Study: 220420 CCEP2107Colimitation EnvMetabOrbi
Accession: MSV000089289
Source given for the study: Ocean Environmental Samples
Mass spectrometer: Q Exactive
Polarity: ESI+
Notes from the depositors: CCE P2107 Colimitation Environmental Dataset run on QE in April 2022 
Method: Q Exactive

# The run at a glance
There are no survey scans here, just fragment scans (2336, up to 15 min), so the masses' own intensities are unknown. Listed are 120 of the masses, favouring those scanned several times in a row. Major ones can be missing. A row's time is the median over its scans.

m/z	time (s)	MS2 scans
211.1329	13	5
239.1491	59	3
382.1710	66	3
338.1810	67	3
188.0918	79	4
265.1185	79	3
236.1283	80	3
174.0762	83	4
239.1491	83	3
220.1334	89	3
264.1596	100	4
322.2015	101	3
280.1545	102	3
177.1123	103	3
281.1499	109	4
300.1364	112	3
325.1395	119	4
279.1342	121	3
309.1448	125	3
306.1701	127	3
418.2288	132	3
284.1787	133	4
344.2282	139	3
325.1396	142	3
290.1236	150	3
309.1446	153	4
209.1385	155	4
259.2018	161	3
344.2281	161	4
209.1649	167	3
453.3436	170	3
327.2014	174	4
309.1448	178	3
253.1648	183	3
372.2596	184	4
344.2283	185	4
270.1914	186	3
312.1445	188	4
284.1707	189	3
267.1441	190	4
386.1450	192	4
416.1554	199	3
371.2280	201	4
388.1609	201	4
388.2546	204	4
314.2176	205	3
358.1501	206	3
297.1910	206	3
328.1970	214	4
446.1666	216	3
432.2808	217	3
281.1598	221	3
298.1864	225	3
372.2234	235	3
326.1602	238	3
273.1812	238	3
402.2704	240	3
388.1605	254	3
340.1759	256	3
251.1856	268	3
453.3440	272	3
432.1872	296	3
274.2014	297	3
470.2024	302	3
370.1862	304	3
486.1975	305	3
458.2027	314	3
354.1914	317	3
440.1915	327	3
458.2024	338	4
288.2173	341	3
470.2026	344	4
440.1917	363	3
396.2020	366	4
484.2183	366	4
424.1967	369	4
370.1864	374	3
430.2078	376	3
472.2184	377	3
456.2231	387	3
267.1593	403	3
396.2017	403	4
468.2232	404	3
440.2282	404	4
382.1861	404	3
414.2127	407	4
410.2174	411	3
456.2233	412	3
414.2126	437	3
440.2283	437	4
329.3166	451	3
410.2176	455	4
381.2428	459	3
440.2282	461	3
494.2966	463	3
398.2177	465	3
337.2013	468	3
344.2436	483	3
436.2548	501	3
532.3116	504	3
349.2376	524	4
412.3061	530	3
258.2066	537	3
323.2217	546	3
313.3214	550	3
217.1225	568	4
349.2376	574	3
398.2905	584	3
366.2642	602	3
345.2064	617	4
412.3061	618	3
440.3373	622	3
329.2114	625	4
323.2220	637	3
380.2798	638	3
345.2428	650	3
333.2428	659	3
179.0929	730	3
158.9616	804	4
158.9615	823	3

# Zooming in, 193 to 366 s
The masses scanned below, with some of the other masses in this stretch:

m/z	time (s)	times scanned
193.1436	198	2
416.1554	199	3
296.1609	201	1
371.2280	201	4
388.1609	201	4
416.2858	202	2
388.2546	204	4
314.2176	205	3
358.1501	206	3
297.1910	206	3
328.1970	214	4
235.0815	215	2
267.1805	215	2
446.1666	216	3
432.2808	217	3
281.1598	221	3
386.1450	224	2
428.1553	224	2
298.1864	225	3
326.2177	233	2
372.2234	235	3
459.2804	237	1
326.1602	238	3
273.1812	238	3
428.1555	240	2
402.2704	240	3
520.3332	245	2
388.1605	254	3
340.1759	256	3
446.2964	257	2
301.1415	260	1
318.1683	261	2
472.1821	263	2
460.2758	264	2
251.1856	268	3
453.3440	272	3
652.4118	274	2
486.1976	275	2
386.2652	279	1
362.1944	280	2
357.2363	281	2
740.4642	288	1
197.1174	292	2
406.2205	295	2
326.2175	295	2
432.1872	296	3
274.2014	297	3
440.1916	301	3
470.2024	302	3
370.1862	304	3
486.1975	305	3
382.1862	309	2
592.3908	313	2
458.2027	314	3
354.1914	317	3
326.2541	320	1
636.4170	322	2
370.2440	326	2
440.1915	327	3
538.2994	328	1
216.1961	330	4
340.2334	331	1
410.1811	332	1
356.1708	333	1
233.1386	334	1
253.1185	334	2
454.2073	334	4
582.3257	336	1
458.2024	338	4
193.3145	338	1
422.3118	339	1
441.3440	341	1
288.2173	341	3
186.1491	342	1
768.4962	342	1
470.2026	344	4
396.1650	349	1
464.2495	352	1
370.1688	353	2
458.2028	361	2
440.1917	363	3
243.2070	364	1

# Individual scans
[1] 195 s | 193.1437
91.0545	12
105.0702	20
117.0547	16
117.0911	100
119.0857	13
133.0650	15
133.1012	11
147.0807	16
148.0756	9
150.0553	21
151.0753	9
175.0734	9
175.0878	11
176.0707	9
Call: Likely formula C9H20O4 ([M+H]+, ion C9H21O4+). Confidence 0.92.
Assigned peaks:
91.0545: C7H7+
105.0702: C8H9+
117.0911: C6H13O2+ (C3H8O2 lost)

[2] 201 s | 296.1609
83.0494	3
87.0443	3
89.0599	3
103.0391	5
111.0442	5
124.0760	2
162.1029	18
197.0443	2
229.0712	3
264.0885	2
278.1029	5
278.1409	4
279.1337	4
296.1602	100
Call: Ion formula probably C14H22N3O4+. This ion alone may not settle the call. Confidence 0.76.
Assigned peaks:
83.0494: C5H7O+
87.0443: C4H7O2+
103.0391: C4H7O3+ (C10H15N3O lost)
111.0442: C6H7O2+ (C8H15N3O2 lost)
124.0760: C7H10NO+ (C7H12N2O3 lost)
162.1029: C9H12N3+ (C5H10O4 lost)
197.0443: C7H7N3O4+•
279.1337: C14H19N2O4+ (NH3 lost)
296.1602: precursor

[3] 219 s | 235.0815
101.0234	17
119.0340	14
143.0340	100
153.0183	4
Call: Likely formula C9H14O7 ([M+H]+, ion C9H15O7+). Confidence 0.99.
Assigned peaks:
101.0234: C4H5O3+ (C5H10O4 lost)
119.0340: C4H7O4+ (C5H8O3 lost)
143.0340: C6H7O4+ (C3H8O3 lost)

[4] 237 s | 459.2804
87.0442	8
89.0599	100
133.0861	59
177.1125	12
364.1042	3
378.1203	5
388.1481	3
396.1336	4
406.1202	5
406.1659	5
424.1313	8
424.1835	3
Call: [M+H]+ of C20H42O11, probably decaethylene glycol, OCCOCCOCCOCCOCCOCCOCCOCCOCCOCCO. Confidence 0.87.
Assigned peaks:
87.0442: C4H7O2+
89.0599: C4H9O2+
133.0861: C6H13O3+
177.1125: C8H17O4+
Structure candidates for C20H42O11 [M+H]+, most likely first:
decaethylene glycol, OCCOCCOCCOCCOCCOCCOCCOCCOCCOCCO: 0.87
not listed: 0.13

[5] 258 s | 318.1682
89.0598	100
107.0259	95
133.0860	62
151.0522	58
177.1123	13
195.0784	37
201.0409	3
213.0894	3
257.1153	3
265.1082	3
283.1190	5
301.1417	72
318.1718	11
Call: [M+NH4]+ of C12H25ClO6; best candidate, uncertain: OCCOCCOCCOCCOCCOCCCl. Confidence 0.56.
Assigned peaks:
89.0598: C4H9O2+
107.0259: C4H8ClO+
133.0860: C6H13O3+
151.0522: C6H12ClO2+
301.1417: C12H26ClO6+ (NH3 lost)
318.1718: precursor
Structure candidates for C12H25ClO6 [M+NH4]+, most likely first:
OCCOCCOCCOCCOCCOCCCl: 0.56
not listed: 0.44

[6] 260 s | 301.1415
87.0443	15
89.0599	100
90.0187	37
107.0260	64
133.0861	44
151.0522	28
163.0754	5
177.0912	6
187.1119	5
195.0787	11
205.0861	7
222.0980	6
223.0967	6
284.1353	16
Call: Appears at about the same time as scan 5, and the two masses fit one molecule, C12H25ClO6, as [M+NH4]+ there and [M+H]+ here. The ion is then C12H26ClO6+.
Assigned peaks:
87.0443: C4H7O2+
89.0599: C4H9O2+
107.0260: C4H8ClO+ (C8H18O5 lost)
133.0861: C6H13O3+ (C6H13ClO3 lost)
151.0522: C6H12ClO2+ (C6H14O4 lost)
195.0787: C8H16ClO3+ (C4H10O3 lost)
Structure candidates for C12H25ClO6 [M+H]+, most likely first:
OCCOCCOCCOCCOCCOCCCl: 0.48
not listed: 0.52

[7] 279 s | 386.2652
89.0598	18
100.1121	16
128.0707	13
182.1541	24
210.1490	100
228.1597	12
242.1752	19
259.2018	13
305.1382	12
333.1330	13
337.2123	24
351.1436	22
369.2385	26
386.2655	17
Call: Likely formula C19H35N3O5 ([M+H]+, ion C19H36N3O5+). Confidence 0.76.
Assigned peaks:
100.1121: C6H14N+
128.0707: C6H10NO2+
182.1541: C11H20NO+
210.1490: C12H20NO2+ (C7H16N2O3 lost)
228.1597: C12H22NO3+ (C7H14N2O2 lost)
242.1752: C13H24NO3+ (C6H12N2O2 lost)
259.2018: C13H27N2O3+ (C6H9NO2 lost)
337.2123: C18H29N2O4+
369.2385: C19H33N2O5+ (NH3 lost)
386.2655: precursor

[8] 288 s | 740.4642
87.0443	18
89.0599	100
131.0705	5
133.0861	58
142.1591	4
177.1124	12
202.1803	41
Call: Ion formula C32H70NO17+; adduct and structure open. Confidence 0.91.
Assigned peaks:
87.0443: C4H7O2+
89.0599: C4H9O2+
131.0705: C6H11O3+
133.0861: C6H13O3+
177.1124: C8H17O4+
202.1803: C11H24NO2+

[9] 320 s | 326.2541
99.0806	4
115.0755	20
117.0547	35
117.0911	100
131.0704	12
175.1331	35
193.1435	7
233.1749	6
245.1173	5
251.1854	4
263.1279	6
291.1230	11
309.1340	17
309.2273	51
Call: Likely formula C15H32O6 ([M+NH4]+, ion C15H36NO6+). Confidence 0.98.
Assigned peaks:
99.0806: C6H11O+
115.0755: C6H11O2+
117.0547: C5H9O3+
117.0911: C6H13O2+
131.0704: C6H11O3+
175.1331: C9H19O3+
193.1435: C9H21O4+ (C6H15NO2 lost)
233.1749: C12H25O4+
251.1854: C12H27O5+ (C3H9NO lost)
309.2273: C15H33O6+ (NH3 lost)

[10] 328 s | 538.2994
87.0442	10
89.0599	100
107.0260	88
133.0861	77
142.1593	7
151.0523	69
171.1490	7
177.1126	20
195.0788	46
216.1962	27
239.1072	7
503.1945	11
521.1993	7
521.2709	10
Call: Ion formula C22H49ClNO11+; adduct and structure open. Confidence 0.96.
Assigned peaks:
87.0442: C4H7O2+
89.0599: C4H9O2+
107.0260: C4H8ClO+
133.0861: C6H13O3+
151.0523: C6H12ClO2+
177.1126: C8H17O4+
195.0788: C8H16ClO3+
216.1962: C12H26NO2+
239.1072: C16H15O2+

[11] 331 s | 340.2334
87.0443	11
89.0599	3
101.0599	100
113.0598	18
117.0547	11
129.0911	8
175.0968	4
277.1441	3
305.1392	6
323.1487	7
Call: Likely formula C15H30O7 ([M+NH4]+, ion C15H34NO7+). Confidence 0.90.
Assigned peaks:
87.0443: C4H7O2+
101.0599: C5H9O2+
113.0598: C6H9O2+
117.0547: C5H9O3+
129.0911: C7H13O2+

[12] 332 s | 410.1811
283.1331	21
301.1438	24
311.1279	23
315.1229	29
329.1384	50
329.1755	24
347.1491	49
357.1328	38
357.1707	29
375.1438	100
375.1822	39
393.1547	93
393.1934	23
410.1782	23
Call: Likely formula C20H24O8 ([M+NH4]+, ion C20H28NO8+). Confidence 0.96.
Assigned peaks:
283.1331: C18H19O3+
301.1438: C18H21O4+ (C2H7NO4 lost)
311.1279: C19H19O4+
315.1229: C18H19O5+
329.1384: C19H21O5+
347.1491: C19H23O6+ (CH5NO2 lost)
357.1328: C20H21O6+ (2 H2O + NH3 lost)
375.1438: C20H23O7+ (H2O + NH3 lost)
393.1547: C20H25O8+ (NH3 lost)
410.1782: precursor

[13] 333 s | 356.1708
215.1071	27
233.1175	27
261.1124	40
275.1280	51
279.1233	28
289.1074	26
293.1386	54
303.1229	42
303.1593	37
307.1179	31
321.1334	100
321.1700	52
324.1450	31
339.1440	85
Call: Ion formula C17H26NO7+; adduct and structure open. Confidence 1.00.
Assigned peaks:
215.1071: C14H15O2+
233.1175: C14H17O3+ (C3H9NO4 lost)
261.1124: C15H17O4+
275.1280: C16H19O4+
279.1233: C15H19O5+ (C2H7NO2 lost)
289.1074: C16H17O5+
293.1386: C16H21O5+ (CH5NO2 lost)
303.1229: C17H19O5+ (2 H2O + NH3 lost)
307.1179: C16H19O6+
321.1334: C17H21O6+ (H2O + NH3 lost)
324.1450: C16H22NO6+ (CH4O lost)
339.1440: C17H23O7+ (NH3 lost)

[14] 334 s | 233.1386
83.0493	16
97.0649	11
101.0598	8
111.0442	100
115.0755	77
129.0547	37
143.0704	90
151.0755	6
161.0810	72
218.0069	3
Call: Likely formula C11H20O5 ([M+H]+, ion C11H21O5+). Confidence 1.00.
Assigned peaks:
83.0493: C5H7O+ (C6H14O4 lost)
97.0649: C6H9O+ (C5H12O4 lost)
101.0598: C5H9O2+ (C6H12O3 lost)
111.0442: C6H7O2+
115.0755: C6H11O2+ (C5H10O3 lost)
129.0547: C6H9O3+ (C5H12O2 lost)
143.0704: C7H11O3+ (C4H10O2 lost)
151.0755: C9H11O2+
161.0810: C7H13O4+ (C4H8O lost)
Structure candidates for C11H20O5 [M+H]+, most likely first:
6-O-(4-hydroxybutyl) 1-O-methyl hexanedioate, COC(=O)CCCCC(=O)OCCCCO: 0.26
7-(4-hydroxybutoxy)-7-oxoheptanoic acid, O=C(O)CCCCCC(=O)OCCCCO: 0.16
neopentyl glycol adipate, CC(C)(CO)COC(=O)CCCCC(=O)O: 0.03
not listed: 0.55

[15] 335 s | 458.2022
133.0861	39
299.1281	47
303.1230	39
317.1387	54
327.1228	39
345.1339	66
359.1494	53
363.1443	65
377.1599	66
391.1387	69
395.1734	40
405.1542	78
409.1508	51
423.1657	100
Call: Likely formula C21H28O10 ([M+NH4]+, ion C21H32NO10+). Confidence 0.97.
Assigned peaks:
133.0861: C6H13O3+
299.1281: C18H19O4+
317.1387: C18H21O5+
327.1228: C19H19O5+
345.1339: C19H21O6+
359.1494: C20H23O6+
363.1443: C19H23O7+
377.1599: C20H25O7+
391.1387: C20H23O8+
405.1542: C21H25O8+ (2 H2O + NH3 lost)
409.1508: C20H25O9+
423.1657: C21H27O9+ (H2O + NH3 lost)

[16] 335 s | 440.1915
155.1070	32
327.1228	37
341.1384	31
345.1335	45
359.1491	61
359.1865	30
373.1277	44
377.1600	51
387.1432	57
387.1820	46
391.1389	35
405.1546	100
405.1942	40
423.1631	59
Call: Likely formula C21H26O9 ([M+NH4]+, ion C21H30NO9+). Confidence 0.93.
Assigned peaks:
155.1070: C9H15O2+
327.1228: C19H19O5+
341.1384: C20H21O5+
345.1335: C19H21O6+
359.1491: C20H23O6+
373.1277: C20H21O7+
377.1600: C20H25O7+ (CH5NO2 lost)
387.1432: C21H23O7+ (2 H2O + NH3 lost)
391.1389: C20H23O8+
405.1546: C21H25O8+ (H2O + NH3 lost)

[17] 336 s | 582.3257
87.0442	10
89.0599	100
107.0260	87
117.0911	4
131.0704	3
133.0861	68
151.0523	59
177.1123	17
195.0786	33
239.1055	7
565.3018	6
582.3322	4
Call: Likely formula C24H49ClO12 ([M+NH4]+, ion C24H53ClNO12+). Confidence 0.95.
Assigned peaks:
87.0442: C4H7O2+
89.0599: C4H9O2+
107.0260: C4H8ClO+
117.0911: C6H13O2+
133.0861: C6H13O3+
151.0523: C6H12ClO2+
177.1123: C8H17O4+
195.0786: C8H16ClO3+
239.1055: C10H20ClO4+
582.3322: precursor
Structure candidates for C24H49ClO12 [M+NH4]+, most likely first:
OCCOCCOCCOCCOCCOCCOCCOCCOCCOCCOCCOCCCl: 0.47
not listed: 0.53

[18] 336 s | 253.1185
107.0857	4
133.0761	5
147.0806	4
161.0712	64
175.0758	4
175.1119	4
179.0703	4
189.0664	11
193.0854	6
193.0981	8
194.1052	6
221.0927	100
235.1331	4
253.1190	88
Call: Likely formula C12H16N2O4 ([M+H]+, ion C12H17N2O4+). Confidence 0.97.
Assigned peaks:
107.0857: C8H11+ (C4H6N2O4 lost)
133.0761: C8H9N2+ (C4H8O4 lost)
161.0712: C9H9N2O+ (C3H8O3 lost)
175.0758: C11H11O2+ (CH6N2O2 lost)
189.0664: C10H9N2O2+
193.0854: C11H13O3+ (CH4N2O lost)
193.0981: C10H13N2O2+ (C2H4O2 lost)
221.0927: C11H13N2O3+ (CH4O lost)
253.1190: precursor
Structure candidates for C12H16N2O4 [M+H]+, most likely first:
methyl 3-[5-(3-methoxy-3-oxopropyl)pyrazin-2-yl]propanoate, COC(=O)CCc1cnc(CCC(=O)OC)cn1: 0.11
not listed: 0.89

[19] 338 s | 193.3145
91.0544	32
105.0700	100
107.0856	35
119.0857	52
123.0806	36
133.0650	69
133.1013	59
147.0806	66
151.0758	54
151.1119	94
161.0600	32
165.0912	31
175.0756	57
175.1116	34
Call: Unknown.

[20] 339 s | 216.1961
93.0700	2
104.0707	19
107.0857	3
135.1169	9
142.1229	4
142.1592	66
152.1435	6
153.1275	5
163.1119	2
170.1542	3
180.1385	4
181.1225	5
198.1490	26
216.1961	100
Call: Likely formula C12H25NO2 ([M+H]+, ion C12H26NO2+). Confidence 0.89. Class: Carboxylic acids and derivatives.
Assigned peaks:
104.0707: C4H10NO2+ (C8H16 lost)
135.1169: C10H15+
142.1229: C8H16NO+ (C4H10O lost)
142.1592: C9H20N+ (C3H6O2 lost)
152.1435: C10H18N+
153.1275: C10H17O+
170.1542: C10H20NO+ (C2H6O lost)
216.1961: precursor

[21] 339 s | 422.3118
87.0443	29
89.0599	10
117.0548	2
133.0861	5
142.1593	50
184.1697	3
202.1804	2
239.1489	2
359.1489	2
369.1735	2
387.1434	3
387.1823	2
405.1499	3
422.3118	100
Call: Ion formula probably C21H44NO7+. This spectrum alone may not be enough to confirm it. Confidence 0.65.
Assigned peaks:
87.0443: C4H7O2+
89.0599: C4H9O2+
117.0548: C5H9O3+
133.0861: C6H13O3+
184.1697: C11H22NO+
239.1489: C10H23O6+ (C11H21NO lost)
422.3118: precursor

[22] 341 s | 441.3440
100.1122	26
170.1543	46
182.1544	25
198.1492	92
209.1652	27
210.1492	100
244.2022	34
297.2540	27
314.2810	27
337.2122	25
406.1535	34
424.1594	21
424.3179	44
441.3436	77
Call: Likely formula C23H44N4O4 ([M+H]+, ion C23H45N4O4+). Confidence 0.92.
Assigned peaks:
100.1122: C6H14N+
170.1543: C10H20NO+
182.1544: C11H20NO+
198.1492: C11H20NO2+
209.1652: C12H21N2O+
210.1492: C12H20NO2+
244.2022: C12H26N3O2+ (C11H19NO2 lost)
297.2540: C17H33N2O2+ (C6H12N2O2 lost)
314.2810: C17H36N3O2+ (C6H9NO2 lost)
424.3179: C23H42N3O4+ (NH3 lost)
441.3436: precursor

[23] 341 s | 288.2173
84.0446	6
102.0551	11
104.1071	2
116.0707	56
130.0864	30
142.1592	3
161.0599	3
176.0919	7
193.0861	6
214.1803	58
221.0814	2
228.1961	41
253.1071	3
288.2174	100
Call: Ion formula C15H30NO4+; adduct and structure open. Confidence 1.00.
Assigned peaks:
84.0446: C4H6NO+
102.0551: C4H8NO2+ (C11H22O2 lost)
116.0707: C5H10NO2+ (C10H20O2 lost)
130.0864: C6H12NO2+ (C9H18O2 lost)
142.1592: C9H20N+ (C6H10O4 lost)
176.0919: C7H14NO4+ (C8H16 lost)
214.1803: C12H24NO2+ (C3H6O2 lost)
228.1961: C13H26NO2+ (C2H4O2 lost)
288.2174: precursor

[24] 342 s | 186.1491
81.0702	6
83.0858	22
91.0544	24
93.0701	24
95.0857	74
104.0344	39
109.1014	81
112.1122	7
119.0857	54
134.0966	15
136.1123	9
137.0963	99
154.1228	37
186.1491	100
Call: Ion formula C10H20NO2+; adduct and structure open. Confidence 1.00.
Assigned peaks:
81.0702: C6H9+ (C4H11NO2 lost)
83.0858: C6H11+ (C4H9NO2 lost)
91.0544: C7H7+
93.0701: C7H9+
95.0857: C7H11+ (C3H9NO2 lost)
109.1014: C8H13+ (C2H7NO2 lost)
112.1122: C7H14N+ (C3H6O2 lost)
119.0857: C9H11+
134.0966: C9H12N+
136.1123: C9H14N+
137.0963: C9H13O+
154.1228: C9H16NO+ (CH4O lost)
186.1491: precursor

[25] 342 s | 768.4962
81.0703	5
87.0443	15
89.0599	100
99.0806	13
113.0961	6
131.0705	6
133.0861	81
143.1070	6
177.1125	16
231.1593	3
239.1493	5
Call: Likely formula C34H70O17 ([M+NH4]+, ion C34H74NO17+). Confidence 0.92. Class: Organooxygen compounds.
Assigned peaks:
81.0703: C6H9+
87.0443: C4H7O2+
89.0599: C4H9O2+
99.0806: C6H11O+
113.0961: C7H13O+
131.0705: C6H11O3+
133.0861: C6H13O3+
143.1070: C8H15O2+
177.1125: C8H17O4+
239.1493: C10H23O6+
Structure candidates for C34H70O17 [M+NH4]+, most likely first:
CCC(CO)(COCCOCCOCCOCCOCCOCCOCCO)COCCOCCOCCOCCOCCOCCOCCO (in silico): 0.07
CCC(COCCOCCOCCOCCO)(COCCOCCOCCOCCOCCO)COCCOCCOCCOCCOCCO (in silico): 0.04
not listed: 0.89

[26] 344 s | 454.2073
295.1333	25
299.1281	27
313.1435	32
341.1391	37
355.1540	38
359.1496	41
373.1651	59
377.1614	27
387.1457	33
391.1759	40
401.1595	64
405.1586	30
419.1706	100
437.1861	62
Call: Likely formula C22H28O9 ([M+NH4]+, ion C22H32NO9+). Confidence 0.95.
Assigned peaks:
295.1333: C19H19O3+
313.1435: C19H21O4+
341.1391: C20H21O5+
355.1540: C21H23O5+
359.1496: C20H23O6+
373.1651: C21H25O6+
391.1759: C21H27O7+ (CH5NO2 lost)
401.1595: C22H25O7+ (2 H2O + NH3 lost)
419.1706: C22H27O8+ (H2O + NH3 lost)

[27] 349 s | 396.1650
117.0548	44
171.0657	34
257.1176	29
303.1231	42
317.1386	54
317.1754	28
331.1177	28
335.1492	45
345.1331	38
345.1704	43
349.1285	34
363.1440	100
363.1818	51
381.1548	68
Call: Ion formula probably C19H26NO8+. Confidence 0.75.
Assigned peaks:
117.0548: C5H9O3+
171.0657: C8H11O4+
257.1176: C16H17O3+ (C3H9NO5 lost)
303.1231: C17H19O5+ (C2H7NO3 lost)
317.1386: C18H21O5+ (CH5NO3 lost)
331.1177: C18H19O6+
335.1492: C18H23O6+ (CH3NO2 lost)
349.1285: C18H21O7+ (CH5NO lost)

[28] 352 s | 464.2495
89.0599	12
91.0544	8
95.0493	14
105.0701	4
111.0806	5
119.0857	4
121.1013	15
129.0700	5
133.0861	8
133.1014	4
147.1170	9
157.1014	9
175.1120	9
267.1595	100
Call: Likely formula C21H34O10 ([M+NH4]+, ion C21H38NO10+). Confidence 0.88.
Assigned peaks:
89.0599: C4H9O2+
91.0544: C7H7+
95.0493: C6H7O+
111.0806: C7H11O+
119.0857: C9H11+
121.1013: C9H13+
129.0700: C10H9+
133.0861: C6H13O3+
133.1014: C10H13+
147.1170: C11H15+
157.1014: C12H13+
175.1120: C12H15O+
267.1595: C15H23O4+ (C6H15NO6 lost)

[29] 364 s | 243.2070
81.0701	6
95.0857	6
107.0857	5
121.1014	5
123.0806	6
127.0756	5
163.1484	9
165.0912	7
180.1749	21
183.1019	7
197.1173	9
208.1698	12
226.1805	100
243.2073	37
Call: Likely formula C13H26N2O2 ([M+H]+, ion C13H27N2O2+). Confidence 0.86.
Assigned peaks:
81.0701: C6H9+ (C7H18N2O2 lost)
95.0857: C7H11+ (C6H16N2O2 lost)
107.0857: C8H11+
121.1014: C9H13+
123.0806: C8H11O+
127.0756: C7H11O2+ (C6H16N2 lost)
163.1484: C12H19+
180.1749: C12H22N+ (CH5NO2 lost)
208.1698: C13H22NO+ (H2O + NH3 lost)
226.1805: C13H24NO2+ (NH3 lost)
243.2073: precursor
Structure candidates for C13H26N2O2 [M+H]+, most likely first:
tridecanediamide, NC(=O)CCCCCCCCCCCC(N)=O: 0.39
not listed: 0.61

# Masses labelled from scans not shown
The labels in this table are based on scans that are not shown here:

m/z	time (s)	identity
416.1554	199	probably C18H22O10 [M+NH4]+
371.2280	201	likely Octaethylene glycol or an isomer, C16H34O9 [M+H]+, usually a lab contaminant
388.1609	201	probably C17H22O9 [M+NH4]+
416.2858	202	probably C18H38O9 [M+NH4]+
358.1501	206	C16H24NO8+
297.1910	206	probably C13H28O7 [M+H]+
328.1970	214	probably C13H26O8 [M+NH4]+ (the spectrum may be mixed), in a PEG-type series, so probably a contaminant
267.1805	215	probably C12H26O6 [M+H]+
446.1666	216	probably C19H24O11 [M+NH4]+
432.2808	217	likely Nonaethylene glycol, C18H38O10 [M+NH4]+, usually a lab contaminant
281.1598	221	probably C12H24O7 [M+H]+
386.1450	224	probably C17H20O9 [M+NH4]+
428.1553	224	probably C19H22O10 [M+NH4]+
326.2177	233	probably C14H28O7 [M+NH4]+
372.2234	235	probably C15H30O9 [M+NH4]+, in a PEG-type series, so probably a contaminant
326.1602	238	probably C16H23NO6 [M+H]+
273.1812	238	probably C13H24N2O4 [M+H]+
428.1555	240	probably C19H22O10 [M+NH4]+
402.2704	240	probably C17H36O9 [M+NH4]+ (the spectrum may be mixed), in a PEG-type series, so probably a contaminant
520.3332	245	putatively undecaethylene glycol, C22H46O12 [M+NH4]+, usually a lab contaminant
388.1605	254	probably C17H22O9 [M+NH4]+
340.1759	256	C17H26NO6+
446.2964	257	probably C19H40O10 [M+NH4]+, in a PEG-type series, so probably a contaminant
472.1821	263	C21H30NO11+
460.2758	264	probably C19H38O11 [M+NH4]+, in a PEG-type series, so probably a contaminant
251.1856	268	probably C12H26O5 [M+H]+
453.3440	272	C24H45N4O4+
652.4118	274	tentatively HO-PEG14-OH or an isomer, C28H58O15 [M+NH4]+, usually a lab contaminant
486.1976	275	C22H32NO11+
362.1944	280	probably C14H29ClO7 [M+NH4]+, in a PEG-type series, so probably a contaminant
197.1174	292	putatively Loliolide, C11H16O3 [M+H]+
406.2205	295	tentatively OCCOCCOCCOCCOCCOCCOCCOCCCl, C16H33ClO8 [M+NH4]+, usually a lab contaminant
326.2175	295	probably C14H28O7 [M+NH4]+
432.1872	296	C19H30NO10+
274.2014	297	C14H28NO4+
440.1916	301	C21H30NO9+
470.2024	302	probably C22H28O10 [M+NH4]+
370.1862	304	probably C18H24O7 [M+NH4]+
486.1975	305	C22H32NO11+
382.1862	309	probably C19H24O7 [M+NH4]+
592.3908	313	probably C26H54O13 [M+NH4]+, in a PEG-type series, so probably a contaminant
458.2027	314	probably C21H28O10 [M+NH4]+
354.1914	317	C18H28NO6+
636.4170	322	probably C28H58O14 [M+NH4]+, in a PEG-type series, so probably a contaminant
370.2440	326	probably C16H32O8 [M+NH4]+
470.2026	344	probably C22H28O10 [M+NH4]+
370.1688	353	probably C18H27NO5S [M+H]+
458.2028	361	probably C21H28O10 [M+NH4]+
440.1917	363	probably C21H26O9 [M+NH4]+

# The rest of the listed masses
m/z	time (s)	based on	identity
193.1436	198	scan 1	probably C9H20O4 [M+H]+
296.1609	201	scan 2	tentatively C14H22N3O4+
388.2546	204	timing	probably [M+NH4]+ of the molecule that gives 371.2280 (likely Octaethylene glycol or an isomer), usually a lab contaminant
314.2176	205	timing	probably [M+NH4]+ of the molecule that gives 297.1910 (C13H28O7)
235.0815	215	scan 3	probably C9H14O7 [M+H]+
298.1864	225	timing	probably [M+NH4]+ of the molecule that gives 281.1598 (C12H24O7)
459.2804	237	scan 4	likely decaethylene glycol, C20H42O11 [M+H]+, usually a lab contaminant
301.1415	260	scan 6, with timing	probably [M+H]+ of the molecule that gives 318.1683 (tentatively OCCOCCOCCOCCOCCOCCCl), usually a lab contaminant
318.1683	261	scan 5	tentatively OCCOCCOCCOCCOCCOCCCl, C12H25ClO6 [M+NH4]+, usually a lab contaminant
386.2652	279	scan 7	probably C19H35N3O5 [M+H]+
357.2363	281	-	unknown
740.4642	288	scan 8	C32H70NO17+, in a PEG-type series, so probably a contaminant
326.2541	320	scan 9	probably C15H32O6 [M+NH4]+
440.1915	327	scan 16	probably C21H26O9 [M+NH4]+
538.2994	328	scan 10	C22H49ClNO11+, in a PEG-type series, so probably a contaminant
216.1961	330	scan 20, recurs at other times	probably C12H25NO2 [M+H]+ (perhaps background, or a peak's tail)
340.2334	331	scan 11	probably C15H30O7 [M+NH4]+
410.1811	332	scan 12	probably C20H24O8 [M+NH4]+
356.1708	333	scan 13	C17H26NO7+
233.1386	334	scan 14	probably C11H20O5 [M+H]+
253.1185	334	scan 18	probably C12H16N2O4 [M+H]+
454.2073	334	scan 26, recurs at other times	probably C22H28O9 [M+NH4]+ (perhaps background, or a peak's tail)
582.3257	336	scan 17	probably C24H49ClO12 [M+NH4]+, in a PEG-type series, so probably a contaminant
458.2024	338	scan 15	probably C21H28O10 [M+NH4]+
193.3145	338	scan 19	unknown
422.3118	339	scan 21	tentatively C21H44NO7+
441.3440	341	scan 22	probably C23H44N4O4 [M+H]+
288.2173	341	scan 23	C15H30NO4+
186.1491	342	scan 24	C10H20NO2+
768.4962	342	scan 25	probably C34H70O17 [M+NH4]+, in a PEG-type series, so probably a contaminant
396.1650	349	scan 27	tentatively C19H26NO8+
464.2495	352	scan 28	probably C21H34O10 [M+NH4]+
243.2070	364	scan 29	probably C13H26N2O2 [M+H]+

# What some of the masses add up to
- At 201 s, 2 masses probably come from one molecule, likely Octaethylene glycol or an isomer (C16H34O9), usually a lab contaminant: 371.2280 [M+H]+ and 388.2546 [M+NH4]+.
- At 206 s, 2 masses probably come from one molecule, C13H28O7: 297.1910 [M+H]+ and 314.2176 [M+NH4]+.
- At 221 s, 2 masses probably come from one molecule, C12H24O7: 281.1598 [M+H]+ and 298.1864 [M+NH4]+.
- At 261 s, 2 masses probably come from one molecule, tentatively OCCOCCOCCOCCOCCOCCCl (C12H25ClO6), usually a lab contaminant: 318.1683 [M+NH4]+ and 301.1415 [M+H]+.